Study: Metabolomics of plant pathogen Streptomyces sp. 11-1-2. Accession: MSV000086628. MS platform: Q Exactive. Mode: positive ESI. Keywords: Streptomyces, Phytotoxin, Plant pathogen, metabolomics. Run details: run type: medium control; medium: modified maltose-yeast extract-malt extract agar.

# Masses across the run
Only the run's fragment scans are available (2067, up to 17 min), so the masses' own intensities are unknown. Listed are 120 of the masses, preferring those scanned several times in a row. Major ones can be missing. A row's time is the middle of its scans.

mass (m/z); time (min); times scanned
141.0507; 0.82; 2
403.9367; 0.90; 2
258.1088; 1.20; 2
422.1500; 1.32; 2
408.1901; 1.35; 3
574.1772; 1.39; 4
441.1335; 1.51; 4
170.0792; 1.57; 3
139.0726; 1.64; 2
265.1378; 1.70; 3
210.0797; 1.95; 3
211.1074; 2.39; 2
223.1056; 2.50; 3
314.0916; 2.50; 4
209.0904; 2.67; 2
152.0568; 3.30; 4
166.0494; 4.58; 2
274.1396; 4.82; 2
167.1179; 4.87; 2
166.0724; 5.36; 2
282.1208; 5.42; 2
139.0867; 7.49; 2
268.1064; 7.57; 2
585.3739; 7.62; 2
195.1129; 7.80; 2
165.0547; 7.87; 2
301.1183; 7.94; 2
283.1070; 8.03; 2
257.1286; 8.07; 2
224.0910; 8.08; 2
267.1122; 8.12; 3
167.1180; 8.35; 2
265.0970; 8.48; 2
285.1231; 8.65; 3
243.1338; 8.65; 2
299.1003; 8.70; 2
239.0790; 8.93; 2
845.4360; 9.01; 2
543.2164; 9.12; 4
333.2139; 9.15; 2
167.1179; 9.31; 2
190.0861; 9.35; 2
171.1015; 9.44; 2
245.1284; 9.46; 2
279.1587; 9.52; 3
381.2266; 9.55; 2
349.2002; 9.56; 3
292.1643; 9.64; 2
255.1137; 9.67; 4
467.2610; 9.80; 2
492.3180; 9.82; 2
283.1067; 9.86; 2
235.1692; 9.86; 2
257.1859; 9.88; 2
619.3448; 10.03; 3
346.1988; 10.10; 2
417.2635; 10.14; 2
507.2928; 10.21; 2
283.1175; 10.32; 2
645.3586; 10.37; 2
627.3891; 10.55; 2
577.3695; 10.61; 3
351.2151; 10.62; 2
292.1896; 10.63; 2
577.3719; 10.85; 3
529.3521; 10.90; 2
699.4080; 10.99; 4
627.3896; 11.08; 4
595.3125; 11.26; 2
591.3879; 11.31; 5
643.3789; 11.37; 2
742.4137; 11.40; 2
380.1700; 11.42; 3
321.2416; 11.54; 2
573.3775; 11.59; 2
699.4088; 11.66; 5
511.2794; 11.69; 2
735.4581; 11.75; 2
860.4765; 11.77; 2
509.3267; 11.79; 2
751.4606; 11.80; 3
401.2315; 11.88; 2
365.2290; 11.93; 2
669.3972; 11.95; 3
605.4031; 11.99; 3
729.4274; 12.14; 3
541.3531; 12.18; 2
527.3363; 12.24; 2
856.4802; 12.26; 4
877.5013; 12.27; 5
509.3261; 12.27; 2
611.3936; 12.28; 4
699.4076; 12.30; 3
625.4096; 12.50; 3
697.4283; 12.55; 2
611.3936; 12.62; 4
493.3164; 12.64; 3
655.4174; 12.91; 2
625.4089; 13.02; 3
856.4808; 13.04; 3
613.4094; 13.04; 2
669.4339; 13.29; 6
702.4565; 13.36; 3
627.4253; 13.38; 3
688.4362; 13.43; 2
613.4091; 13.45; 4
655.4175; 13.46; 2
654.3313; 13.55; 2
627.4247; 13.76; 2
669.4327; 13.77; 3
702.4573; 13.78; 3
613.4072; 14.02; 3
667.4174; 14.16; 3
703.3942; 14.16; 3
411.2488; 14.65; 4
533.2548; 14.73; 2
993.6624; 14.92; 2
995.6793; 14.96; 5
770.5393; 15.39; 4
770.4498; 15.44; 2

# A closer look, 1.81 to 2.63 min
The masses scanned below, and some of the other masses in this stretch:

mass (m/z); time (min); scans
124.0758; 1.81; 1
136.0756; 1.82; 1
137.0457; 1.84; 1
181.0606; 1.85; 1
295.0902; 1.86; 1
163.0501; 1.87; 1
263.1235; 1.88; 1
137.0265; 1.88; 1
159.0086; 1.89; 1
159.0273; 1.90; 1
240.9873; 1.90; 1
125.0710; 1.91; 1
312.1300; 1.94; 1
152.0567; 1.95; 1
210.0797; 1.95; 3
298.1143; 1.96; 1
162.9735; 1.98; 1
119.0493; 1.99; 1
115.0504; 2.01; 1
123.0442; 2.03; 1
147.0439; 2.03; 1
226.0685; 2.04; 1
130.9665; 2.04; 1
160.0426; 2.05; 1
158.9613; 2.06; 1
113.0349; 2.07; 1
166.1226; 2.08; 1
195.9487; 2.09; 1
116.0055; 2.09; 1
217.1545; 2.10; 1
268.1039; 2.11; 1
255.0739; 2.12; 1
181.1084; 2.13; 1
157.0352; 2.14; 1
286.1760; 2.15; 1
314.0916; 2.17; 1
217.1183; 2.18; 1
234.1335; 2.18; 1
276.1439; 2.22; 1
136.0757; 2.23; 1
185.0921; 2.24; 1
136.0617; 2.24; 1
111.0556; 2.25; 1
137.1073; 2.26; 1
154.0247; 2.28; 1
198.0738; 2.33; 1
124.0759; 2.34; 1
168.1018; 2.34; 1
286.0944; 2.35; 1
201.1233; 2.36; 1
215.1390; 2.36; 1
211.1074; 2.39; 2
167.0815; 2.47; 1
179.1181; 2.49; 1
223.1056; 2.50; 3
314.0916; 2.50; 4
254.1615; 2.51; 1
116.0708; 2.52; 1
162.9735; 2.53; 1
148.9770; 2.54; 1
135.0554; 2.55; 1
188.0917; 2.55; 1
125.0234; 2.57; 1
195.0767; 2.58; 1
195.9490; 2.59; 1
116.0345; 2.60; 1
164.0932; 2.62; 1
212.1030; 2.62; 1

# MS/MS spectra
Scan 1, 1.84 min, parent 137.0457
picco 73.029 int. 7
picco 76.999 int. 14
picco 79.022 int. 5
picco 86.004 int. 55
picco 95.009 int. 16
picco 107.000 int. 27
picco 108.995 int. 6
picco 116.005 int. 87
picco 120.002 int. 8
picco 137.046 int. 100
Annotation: C5H5N4O+; most likely C5H4N4O as [M+H]+. No structure assigned. Much of the strong signal is not assigned to this ion.

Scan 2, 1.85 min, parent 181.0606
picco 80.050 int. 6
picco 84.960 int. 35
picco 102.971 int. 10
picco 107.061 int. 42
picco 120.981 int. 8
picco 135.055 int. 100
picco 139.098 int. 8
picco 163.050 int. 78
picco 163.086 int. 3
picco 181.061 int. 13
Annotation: C8H9N2O3+; most likely C8H8N2O3 as [M+H]+. No structure assigned. Confidence 0.75.
Peaks:
181.061 C8H9N2O3+ precursor
163.050 C8H7N2O2+ (H2O lost)
135.055 C7H7N2O+ (CH2O2 lost)
107.061 C6H7N2+ (C2H2O3 lost)
80.050 C5H6N+

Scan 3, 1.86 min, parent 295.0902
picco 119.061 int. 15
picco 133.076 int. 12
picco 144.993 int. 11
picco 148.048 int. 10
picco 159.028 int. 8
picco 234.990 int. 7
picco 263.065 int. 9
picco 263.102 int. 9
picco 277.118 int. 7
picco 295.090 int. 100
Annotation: The ion at 148.048 would be the monomer if this is a proton-bound dimer. Neutral losses: CH4O to 263.065. By mass alone: 133.076 C8H9N2+, 119.061 C7H7N2+.

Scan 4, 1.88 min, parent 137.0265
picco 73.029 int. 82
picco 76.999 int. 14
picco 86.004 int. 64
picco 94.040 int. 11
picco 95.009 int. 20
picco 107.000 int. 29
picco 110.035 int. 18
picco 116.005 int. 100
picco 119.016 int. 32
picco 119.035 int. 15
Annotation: Ion formula probably C4H9O3S+.

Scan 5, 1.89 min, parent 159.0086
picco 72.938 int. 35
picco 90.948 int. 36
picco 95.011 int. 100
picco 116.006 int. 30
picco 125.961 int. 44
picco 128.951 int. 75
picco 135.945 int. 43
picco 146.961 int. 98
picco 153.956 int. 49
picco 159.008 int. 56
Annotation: Unassigned.

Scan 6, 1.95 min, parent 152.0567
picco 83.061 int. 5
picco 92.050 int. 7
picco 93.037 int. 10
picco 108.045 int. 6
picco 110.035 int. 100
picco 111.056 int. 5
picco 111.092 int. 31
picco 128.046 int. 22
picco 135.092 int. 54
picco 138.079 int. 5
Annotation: Ion formula C5H6N5O+; adduct and structure open. Much of the strong signal is not assigned to this ion.

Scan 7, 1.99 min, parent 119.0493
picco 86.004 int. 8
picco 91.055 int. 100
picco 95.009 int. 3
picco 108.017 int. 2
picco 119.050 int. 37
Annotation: Tentatively Phenylacetic acid, O=C(O)Cc1ccccc1 or a related isomer (C8H8O2, [M+H-H2O]+). Confidence 0.52.
Peaks:
119.050 C8H7O+ precursor
91.055 C7H7+ (CO lost)
Candidates for C8H8O2 [M+H-H2O]+, with the chance of each:
Phenylacetic acid, O=C(O)Cc1ccccc1 27%
none of these 73%

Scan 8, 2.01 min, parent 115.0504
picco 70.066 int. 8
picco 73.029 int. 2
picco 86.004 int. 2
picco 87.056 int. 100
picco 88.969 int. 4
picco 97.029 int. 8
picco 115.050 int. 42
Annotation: C4H7N2O2+; most likely C4H6N2O2 as [M+H]+. No structure assigned. Confidence 0.88.
Peaks:
115.050 C4H7N2O2+ precursor
87.056 C3H7N2O+ (CO lost)

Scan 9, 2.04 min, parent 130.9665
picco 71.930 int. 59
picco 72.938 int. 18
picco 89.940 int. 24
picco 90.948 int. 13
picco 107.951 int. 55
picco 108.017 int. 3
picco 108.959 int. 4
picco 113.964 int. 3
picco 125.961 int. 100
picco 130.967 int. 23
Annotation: Likely inorganic or metal-containing ion. Confidence 0.80.

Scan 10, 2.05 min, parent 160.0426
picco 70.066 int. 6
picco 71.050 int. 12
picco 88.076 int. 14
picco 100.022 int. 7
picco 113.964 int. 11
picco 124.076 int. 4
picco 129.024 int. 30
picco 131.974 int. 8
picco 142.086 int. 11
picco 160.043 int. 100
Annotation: C6H10NO2S+; most likely C6H9NO2S as [M+H]+. No structure assigned. Confidence 0.83.
Peaks:
160.043 C6H10NO2S+ precursor
100.022 C4H6NS+ (C2H4O2 lost)
88.076 C4H10NO+ (C2OS lost)
71.050 C4H7O+ (C2H3NOS lost)
70.066 C4H8N+ (C2H2O2S lost)

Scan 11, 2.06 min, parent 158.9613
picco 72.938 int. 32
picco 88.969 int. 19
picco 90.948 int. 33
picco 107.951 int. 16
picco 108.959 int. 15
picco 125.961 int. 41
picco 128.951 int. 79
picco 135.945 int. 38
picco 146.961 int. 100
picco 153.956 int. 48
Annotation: Likely salt cluster ion. Confidence 0.80.

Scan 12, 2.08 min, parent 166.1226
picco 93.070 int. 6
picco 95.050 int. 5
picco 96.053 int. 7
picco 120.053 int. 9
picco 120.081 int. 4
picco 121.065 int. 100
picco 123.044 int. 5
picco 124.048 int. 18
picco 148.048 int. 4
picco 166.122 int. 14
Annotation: Ion formula probably C10H16NO+. A better scan would help confirm this. Confidence 0.84.
Peaks:
166.122 C10H16NO+ precursor
121.065 C8H9O+ (C2H7N lost)
120.081 C8H10N+ (C2H6O lost)
95.050 C6H7O+ (C4H9N lost)
93.070 C7H9+ (C3H7NO lost)

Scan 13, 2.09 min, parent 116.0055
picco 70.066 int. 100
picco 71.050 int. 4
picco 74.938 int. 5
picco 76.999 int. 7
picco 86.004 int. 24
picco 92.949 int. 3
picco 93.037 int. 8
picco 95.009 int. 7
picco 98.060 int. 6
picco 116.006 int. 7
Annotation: Unknown.

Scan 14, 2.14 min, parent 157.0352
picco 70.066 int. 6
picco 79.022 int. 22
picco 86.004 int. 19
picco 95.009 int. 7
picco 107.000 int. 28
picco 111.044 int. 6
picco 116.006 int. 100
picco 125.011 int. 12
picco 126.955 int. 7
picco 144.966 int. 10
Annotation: Ion formula probably C4H13O2S2+. This spectrum alone may not be enough to confirm it. Much of the strong signal is not assigned to this ion.

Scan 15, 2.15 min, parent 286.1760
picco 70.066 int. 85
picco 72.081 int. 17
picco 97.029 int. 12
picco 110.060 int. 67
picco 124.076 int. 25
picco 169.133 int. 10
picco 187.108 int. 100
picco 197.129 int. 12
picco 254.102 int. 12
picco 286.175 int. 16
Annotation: Tentatively Val-Pro-Ala, CC(NC(=O)C1CCCN1C(=O)C(N)C(C)C)C(=O)O or a related isomer (C13H23N3O4, [M+H]+). Confidence 0.51.
Peaks:
286.175 C13H24N3O4+ precursor
197.129 C10H17N2O2+ (C3H7NO2 lost)
187.108 C8H15N2O3+ (C5H9NO lost)
169.133 C9H17N2O+
124.076 C7H10NO+
110.060 C6H8NO+
97.029 C5H5O2+
72.081 C4H10N+
70.066 C4H8N+
Candidates for C13H23N3O4 [M+H]+, with the chance of each:
Val-Pro-Ala, CC(NC(=O)C1CCCN1C(=O)C(N)C(C)C)C(=O)O 41%
none of these 59%

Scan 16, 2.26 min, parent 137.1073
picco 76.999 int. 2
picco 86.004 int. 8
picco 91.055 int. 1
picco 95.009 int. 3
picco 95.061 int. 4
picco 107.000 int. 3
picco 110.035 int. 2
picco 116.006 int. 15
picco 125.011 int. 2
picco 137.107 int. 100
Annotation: C8H13N2+; most likely C8H12N2 as [M+H]+. No structure assigned.

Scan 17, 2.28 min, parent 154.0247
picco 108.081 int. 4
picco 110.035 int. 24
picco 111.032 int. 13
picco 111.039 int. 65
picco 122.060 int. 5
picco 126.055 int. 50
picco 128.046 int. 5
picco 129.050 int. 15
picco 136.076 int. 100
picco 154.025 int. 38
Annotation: Ion formula probably C5H4N3O3+. This spectrum alone may not be enough to confirm it. Much of the strong signal is not assigned to this ion.

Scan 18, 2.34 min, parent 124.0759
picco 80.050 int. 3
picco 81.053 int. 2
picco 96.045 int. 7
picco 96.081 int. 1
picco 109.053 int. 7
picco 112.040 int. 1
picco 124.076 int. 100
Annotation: C7H10NO+; most likely C7H9NO as [M+H]+. No structure assigned. Confidence 0.88.
Peaks:
124.076 C7H10NO+ precursor
109.053 C6H7NO+•
96.081 C6H10N+ (CO lost)
96.045 C5H6NO+ (C2H4 lost)
80.050 C5H6N+ (C2H4O lost)

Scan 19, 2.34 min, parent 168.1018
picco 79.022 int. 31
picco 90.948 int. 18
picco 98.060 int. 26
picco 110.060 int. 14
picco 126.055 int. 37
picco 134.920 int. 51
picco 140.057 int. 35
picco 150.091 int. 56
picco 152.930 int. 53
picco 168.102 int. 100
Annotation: C9H14NO2+; most likely C9H13NO2 as [M+H]+. No structure assigned.

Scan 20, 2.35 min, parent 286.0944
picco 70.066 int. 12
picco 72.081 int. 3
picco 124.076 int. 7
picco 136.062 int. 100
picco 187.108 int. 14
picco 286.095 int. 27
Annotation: By mass alone: 136.062 C5H6N5+, 124.076 C7H10NO+, 70.066 C4H8N+.

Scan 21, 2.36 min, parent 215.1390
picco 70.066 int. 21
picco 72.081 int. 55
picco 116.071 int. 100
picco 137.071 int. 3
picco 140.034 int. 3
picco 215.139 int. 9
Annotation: [M+H]+ of C10H18N2O3; probably Valylproline, CC(C)C(N)C(=O)N1CCCC1C(=O)O or a near isomer. Confidence 0.76. Likely class: Carboxylic acids and derivatives.
Peaks:
215.139 C10H19N2O3+ precursor
116.071 C5H10NO2+ (C5H9NO lost)
72.081 C4H10N+
70.066 C4H8N+

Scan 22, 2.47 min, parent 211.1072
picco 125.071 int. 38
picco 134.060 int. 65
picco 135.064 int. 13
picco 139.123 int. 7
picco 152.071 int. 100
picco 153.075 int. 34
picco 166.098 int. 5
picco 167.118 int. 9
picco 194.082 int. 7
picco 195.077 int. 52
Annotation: Ion formula C10H15N2O3+; adduct and structure open. Confidence 0.95.
Peaks:
195.077 C9H11N2O3+ (CH4 lost)
194.082 C10H12NO3+ (NH3 lost)
167.118 C9H15N2O+ (CO2 lost)
152.071 C8H10NO2+ (C2H5NO lost)
139.123 C8H15N2+ (C2O3 lost)
134.060 C8H8NO+ (C2H7NO2 lost)
125.071 C6H9N2O+ (C4H6O2 lost)

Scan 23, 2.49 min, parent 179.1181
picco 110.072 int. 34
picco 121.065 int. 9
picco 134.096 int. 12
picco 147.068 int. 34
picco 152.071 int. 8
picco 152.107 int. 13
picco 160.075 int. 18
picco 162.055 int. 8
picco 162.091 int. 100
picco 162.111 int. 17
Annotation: Ion formula C10H15N2O+; adduct and structure open. Confidence 0.99.
Peaks:
162.091 C10H12NO+ (NH3 lost)
152.107 C9H14NO+ (HCN lost)
147.068 C9H9NO+•
134.096 C9H12N+ (CH3NO lost)
121.065 C8H9O+ (C2H6N2 lost)

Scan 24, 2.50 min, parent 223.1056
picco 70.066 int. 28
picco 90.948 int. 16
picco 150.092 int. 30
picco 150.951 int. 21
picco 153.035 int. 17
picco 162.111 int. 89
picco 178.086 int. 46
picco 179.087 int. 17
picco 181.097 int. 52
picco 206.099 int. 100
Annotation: Ion formula C9H16N2NaO3+; adduct and structure open. A better scan would help confirm this.

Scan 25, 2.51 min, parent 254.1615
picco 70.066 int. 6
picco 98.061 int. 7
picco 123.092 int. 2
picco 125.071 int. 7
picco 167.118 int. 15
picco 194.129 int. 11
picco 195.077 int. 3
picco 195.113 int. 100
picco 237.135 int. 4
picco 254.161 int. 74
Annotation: C11H20N5O2+; most likely C11H19N5O2 as [M+H]+. No structure assigned. Confidence 0.98. Likely class: Carboxylic acids and derivatives.
Peaks:
254.161 C11H20N5O2+ precursor
195.113 C10H15N2O2+ (CH5N3 lost)
194.129 C10H16N3O+ (CH4N2O lost)
167.118 C9H15N2O+ (C2H5N3O lost)
125.071 C6H9N2O+
98.061 C5H8NO+
70.066 C4H8N+
Candidates for C11H19N5O2 [M+H]+, with the chance of each:
Verpacamide A, NC(N)=NCCCC1NC(=O)C2CCCN2C1=O 58%
none of these 42%

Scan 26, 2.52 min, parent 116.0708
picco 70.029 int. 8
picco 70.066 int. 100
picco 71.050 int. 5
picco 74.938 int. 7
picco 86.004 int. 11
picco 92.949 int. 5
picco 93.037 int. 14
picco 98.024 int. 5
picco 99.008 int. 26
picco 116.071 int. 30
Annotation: C5H10NO2+; most likely C5H9NO2 as [M+H]+. No structure assigned. Confidence 0.86. Likely class: Carboxylic acids and derivatives.
Peaks:
116.071 C5H10NO2+ precursor
71.050 C4H7O+ (CH3NO lost)
70.066 C4H8N+ (CH2O2 lost)
70.029 C3H4NO+ (C2H6O lost)
Candidates for C5H9NO2 [M+H]+, with the chance of each:
Proline, O=C(O)C1CCCN1 27%
none of these 73%

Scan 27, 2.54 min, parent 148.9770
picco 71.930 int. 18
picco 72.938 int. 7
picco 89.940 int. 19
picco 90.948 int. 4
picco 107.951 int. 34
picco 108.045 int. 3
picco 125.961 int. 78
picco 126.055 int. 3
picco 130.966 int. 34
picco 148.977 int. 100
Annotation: Likely inorganic or metal-containing ion. Confidence 0.80.

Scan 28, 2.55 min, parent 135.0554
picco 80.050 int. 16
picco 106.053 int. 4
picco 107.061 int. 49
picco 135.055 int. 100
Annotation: C7H7N2O+; most likely C7H6N2O as [M+H]+. No structure assigned. Confidence 0.78.
Peaks:
135.055 C7H7N2O+ precursor
107.061 C6H7N2+ (CO lost)
80.050 C5H6N+ (C2HNO lost)

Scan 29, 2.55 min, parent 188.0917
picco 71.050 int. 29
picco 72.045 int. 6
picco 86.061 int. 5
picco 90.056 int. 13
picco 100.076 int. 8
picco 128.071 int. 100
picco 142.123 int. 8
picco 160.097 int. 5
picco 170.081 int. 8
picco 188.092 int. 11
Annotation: C8H14NO4+; most likely C8H13NO4 as [M+H]+. No structure assigned. Confidence 0.74.
Peaks:
188.092 C8H14NO4+ precursor
170.081 C8H12NO3+ (H2O lost)
160.097 C7H14NO3+ (CO lost)
128.071 C6H10NO2+ (C2H4O2 lost)
100.076 C5H10NO+ (C3H4O3 lost)
90.056 C3H8NO2+ (C5H6O2 lost)
86.061 C4H8NO+
72.045 C3H6NO+
71.050 C4H7O+

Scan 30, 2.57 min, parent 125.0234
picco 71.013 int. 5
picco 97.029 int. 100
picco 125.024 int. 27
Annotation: Ion formula probably C6H5O3+. Confidence 0.73.
Peaks:
125.024 C6H5O3+ precursor
97.029 C5H5O2+ (CO lost)
71.013 C3H3O2+ (C3H2O lost)
Candidates for C6H4O3 [M+H]+, with the chance of each:
4-oxopyran-3-carbaldehyde, O=Cc1coccc1=O 13%
O=C1C=CC(O)=CC1=O (in silico) 9%
4-oxopyran-2-carbaldehyde, O=Cc1cc(=O)cco1 3%
none of these 75%

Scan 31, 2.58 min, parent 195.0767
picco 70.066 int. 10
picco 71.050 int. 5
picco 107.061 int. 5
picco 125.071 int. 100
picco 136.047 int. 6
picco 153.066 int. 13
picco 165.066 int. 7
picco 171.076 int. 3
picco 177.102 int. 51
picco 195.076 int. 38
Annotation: Ion formula C9H11N2O3+; adduct and structure open. Confidence 0.98.
Peaks:
195.076 C9H11N2O3+ precursor
165.066 C8H9N2O2+ (CH2O lost)
153.066 C7H9N2O2+ (C2H2O lost)
125.071 C6H9N2O+ (C3H2O2 lost)
107.061 C6H7N2+ (C3H4O3 lost)
71.050 C4H7O+
70.066 C4H8N+
Candidates for C9H12N2O4 [M+H-H2O]+, with the chance of each:
O=C(O)CC1NC(=O)C2CCCN2C1=O 45%
none of these 55%

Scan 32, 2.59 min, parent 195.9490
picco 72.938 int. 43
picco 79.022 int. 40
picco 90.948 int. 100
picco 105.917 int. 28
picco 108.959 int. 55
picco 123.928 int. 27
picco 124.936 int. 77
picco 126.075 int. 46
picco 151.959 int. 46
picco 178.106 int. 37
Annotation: Likely inorganic or metal-containing ion. Confidence 0.80.

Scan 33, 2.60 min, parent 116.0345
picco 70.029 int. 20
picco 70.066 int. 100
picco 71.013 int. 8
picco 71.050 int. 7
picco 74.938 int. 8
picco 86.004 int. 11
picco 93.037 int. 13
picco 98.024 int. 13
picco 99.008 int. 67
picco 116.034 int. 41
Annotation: C4H6NO3+; most likely C4H5NO3 as [M+H]+. No structure assigned.

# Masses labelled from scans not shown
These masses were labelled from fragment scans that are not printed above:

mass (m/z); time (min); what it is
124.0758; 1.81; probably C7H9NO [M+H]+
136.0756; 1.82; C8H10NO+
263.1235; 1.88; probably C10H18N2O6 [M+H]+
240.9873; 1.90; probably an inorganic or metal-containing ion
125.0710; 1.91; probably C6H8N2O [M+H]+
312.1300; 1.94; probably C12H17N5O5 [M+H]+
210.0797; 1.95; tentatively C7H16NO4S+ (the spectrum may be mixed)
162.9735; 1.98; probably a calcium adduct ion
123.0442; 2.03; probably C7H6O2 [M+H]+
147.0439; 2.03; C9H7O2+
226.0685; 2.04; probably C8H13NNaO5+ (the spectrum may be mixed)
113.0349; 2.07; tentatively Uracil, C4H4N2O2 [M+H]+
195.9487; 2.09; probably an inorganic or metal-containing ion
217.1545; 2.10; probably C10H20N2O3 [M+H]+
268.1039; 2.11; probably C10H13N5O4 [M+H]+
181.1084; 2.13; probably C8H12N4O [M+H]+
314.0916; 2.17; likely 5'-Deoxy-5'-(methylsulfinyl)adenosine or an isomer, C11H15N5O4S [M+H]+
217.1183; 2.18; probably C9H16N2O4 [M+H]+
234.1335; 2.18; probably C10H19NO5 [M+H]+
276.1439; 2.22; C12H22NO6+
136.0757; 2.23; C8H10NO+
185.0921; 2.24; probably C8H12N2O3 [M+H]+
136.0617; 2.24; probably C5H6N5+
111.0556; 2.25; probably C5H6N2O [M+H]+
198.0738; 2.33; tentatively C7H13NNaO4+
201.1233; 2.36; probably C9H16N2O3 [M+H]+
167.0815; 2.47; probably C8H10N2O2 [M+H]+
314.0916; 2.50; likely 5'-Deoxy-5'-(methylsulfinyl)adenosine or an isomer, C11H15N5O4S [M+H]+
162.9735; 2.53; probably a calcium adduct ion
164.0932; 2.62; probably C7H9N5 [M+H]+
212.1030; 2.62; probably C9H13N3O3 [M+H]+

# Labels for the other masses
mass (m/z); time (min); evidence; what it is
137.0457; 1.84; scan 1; probably C5H4N4O [M+H]+ (the spectrum may be mixed)
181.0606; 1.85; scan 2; probably C8H8N2O3 [M+H]+
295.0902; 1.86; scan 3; no label
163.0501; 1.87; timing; probably [M+H-H2O]+ of the molecule that gives 181.0606 (C8H8N2O3)
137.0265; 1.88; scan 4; tentatively C4H9O3S+
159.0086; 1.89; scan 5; no label
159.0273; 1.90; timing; probably [M+Na]+ of the molecule that gives 137.0457 (C5H4N4O)
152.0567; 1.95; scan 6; probably C5H6N5O+ (the spectrum may be mixed)
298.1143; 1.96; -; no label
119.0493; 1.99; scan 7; tentatively Phenylacetic acid or an isomer, C8H8O2 [M+H-H2O]+
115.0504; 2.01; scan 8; probably C4H6N2O2 [M+H]+
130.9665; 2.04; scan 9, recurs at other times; probably an inorganic or metal-containing ion (perhaps background, or a peak's tail)
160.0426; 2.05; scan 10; probably C6H9NO2S [M+H]+
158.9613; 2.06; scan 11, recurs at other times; probably a salt cluster ion (perhaps background, or a peak's tail)
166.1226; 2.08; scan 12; tentatively C10H16NO+
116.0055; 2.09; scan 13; no label
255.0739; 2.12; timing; probably [M+K]+ of the molecule that gives 217.1183 (C9H16N2O4)
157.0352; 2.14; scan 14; tentatively C4H13O2S2+ (the spectrum may be mixed)
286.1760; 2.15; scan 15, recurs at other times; tentatively Val-Pro-Ala or an isomer, C13H23N3O4 [M+H]+ (perhaps background, or a peak's tail)
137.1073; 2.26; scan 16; probably C8H12N2 [M+H]+
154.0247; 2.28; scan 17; tentatively C5H4N3O3+ (the spectrum may be mixed)
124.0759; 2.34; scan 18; probably C7H9NO [M+H]+
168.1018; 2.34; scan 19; probably C9H13NO2 [M+H]+
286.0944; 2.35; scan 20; no label
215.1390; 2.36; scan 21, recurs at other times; likely Valylproline or an isomer, C10H18N2O3 [M+H]+ (perhaps background, or a peak's tail)
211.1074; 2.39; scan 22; C10H15N2O3+
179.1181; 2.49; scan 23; C10H15N2O+
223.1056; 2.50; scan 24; probably C9H16N2NaO3+
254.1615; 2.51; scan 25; probably C11H19N5O2 [M+H]+
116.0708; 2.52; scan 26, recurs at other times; probably C5H9NO2 [M+H]+ (perhaps background, or a peak's tail)
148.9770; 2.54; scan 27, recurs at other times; probably an inorganic or metal-containing ion (perhaps background, or a peak's tail)
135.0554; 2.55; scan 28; probably C7H6N2O [M+H]+
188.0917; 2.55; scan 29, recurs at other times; probably C8H13NO4 [M+H]+ (perhaps background, or a peak's tail)
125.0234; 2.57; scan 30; tentatively C6H5O3+
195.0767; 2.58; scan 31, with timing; probably [M+H-NH3]+ of the molecule that gives 212.1030 (C9H13N3O3)
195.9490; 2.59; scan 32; probably an inorganic or metal-containing ion
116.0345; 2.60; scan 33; probably C4H5NO3 [M+H]+

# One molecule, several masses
- At 1.84 min, 2 masses probably come from one molecule, C5H4N4O: 137.0457 [M+H]+ and 159.0273 [M+Na]+.
- At 1.85 min, 2 masses probably come from one molecule, C8H8N2O3: 181.0606 [M+H]+ and 163.0501 [M+H-H2O]+.
- At 2.18 min, 2 masses probably come from one molecule, C9H16N2O4: 217.1183 [M+H]+ and 255.0739 [M+K]+.
- At 2.62 min, 2 masses probably come from one molecule, C9H13N3O3: 212.1030 [M+H]+ and 195.0767 [M+H-NH3]+.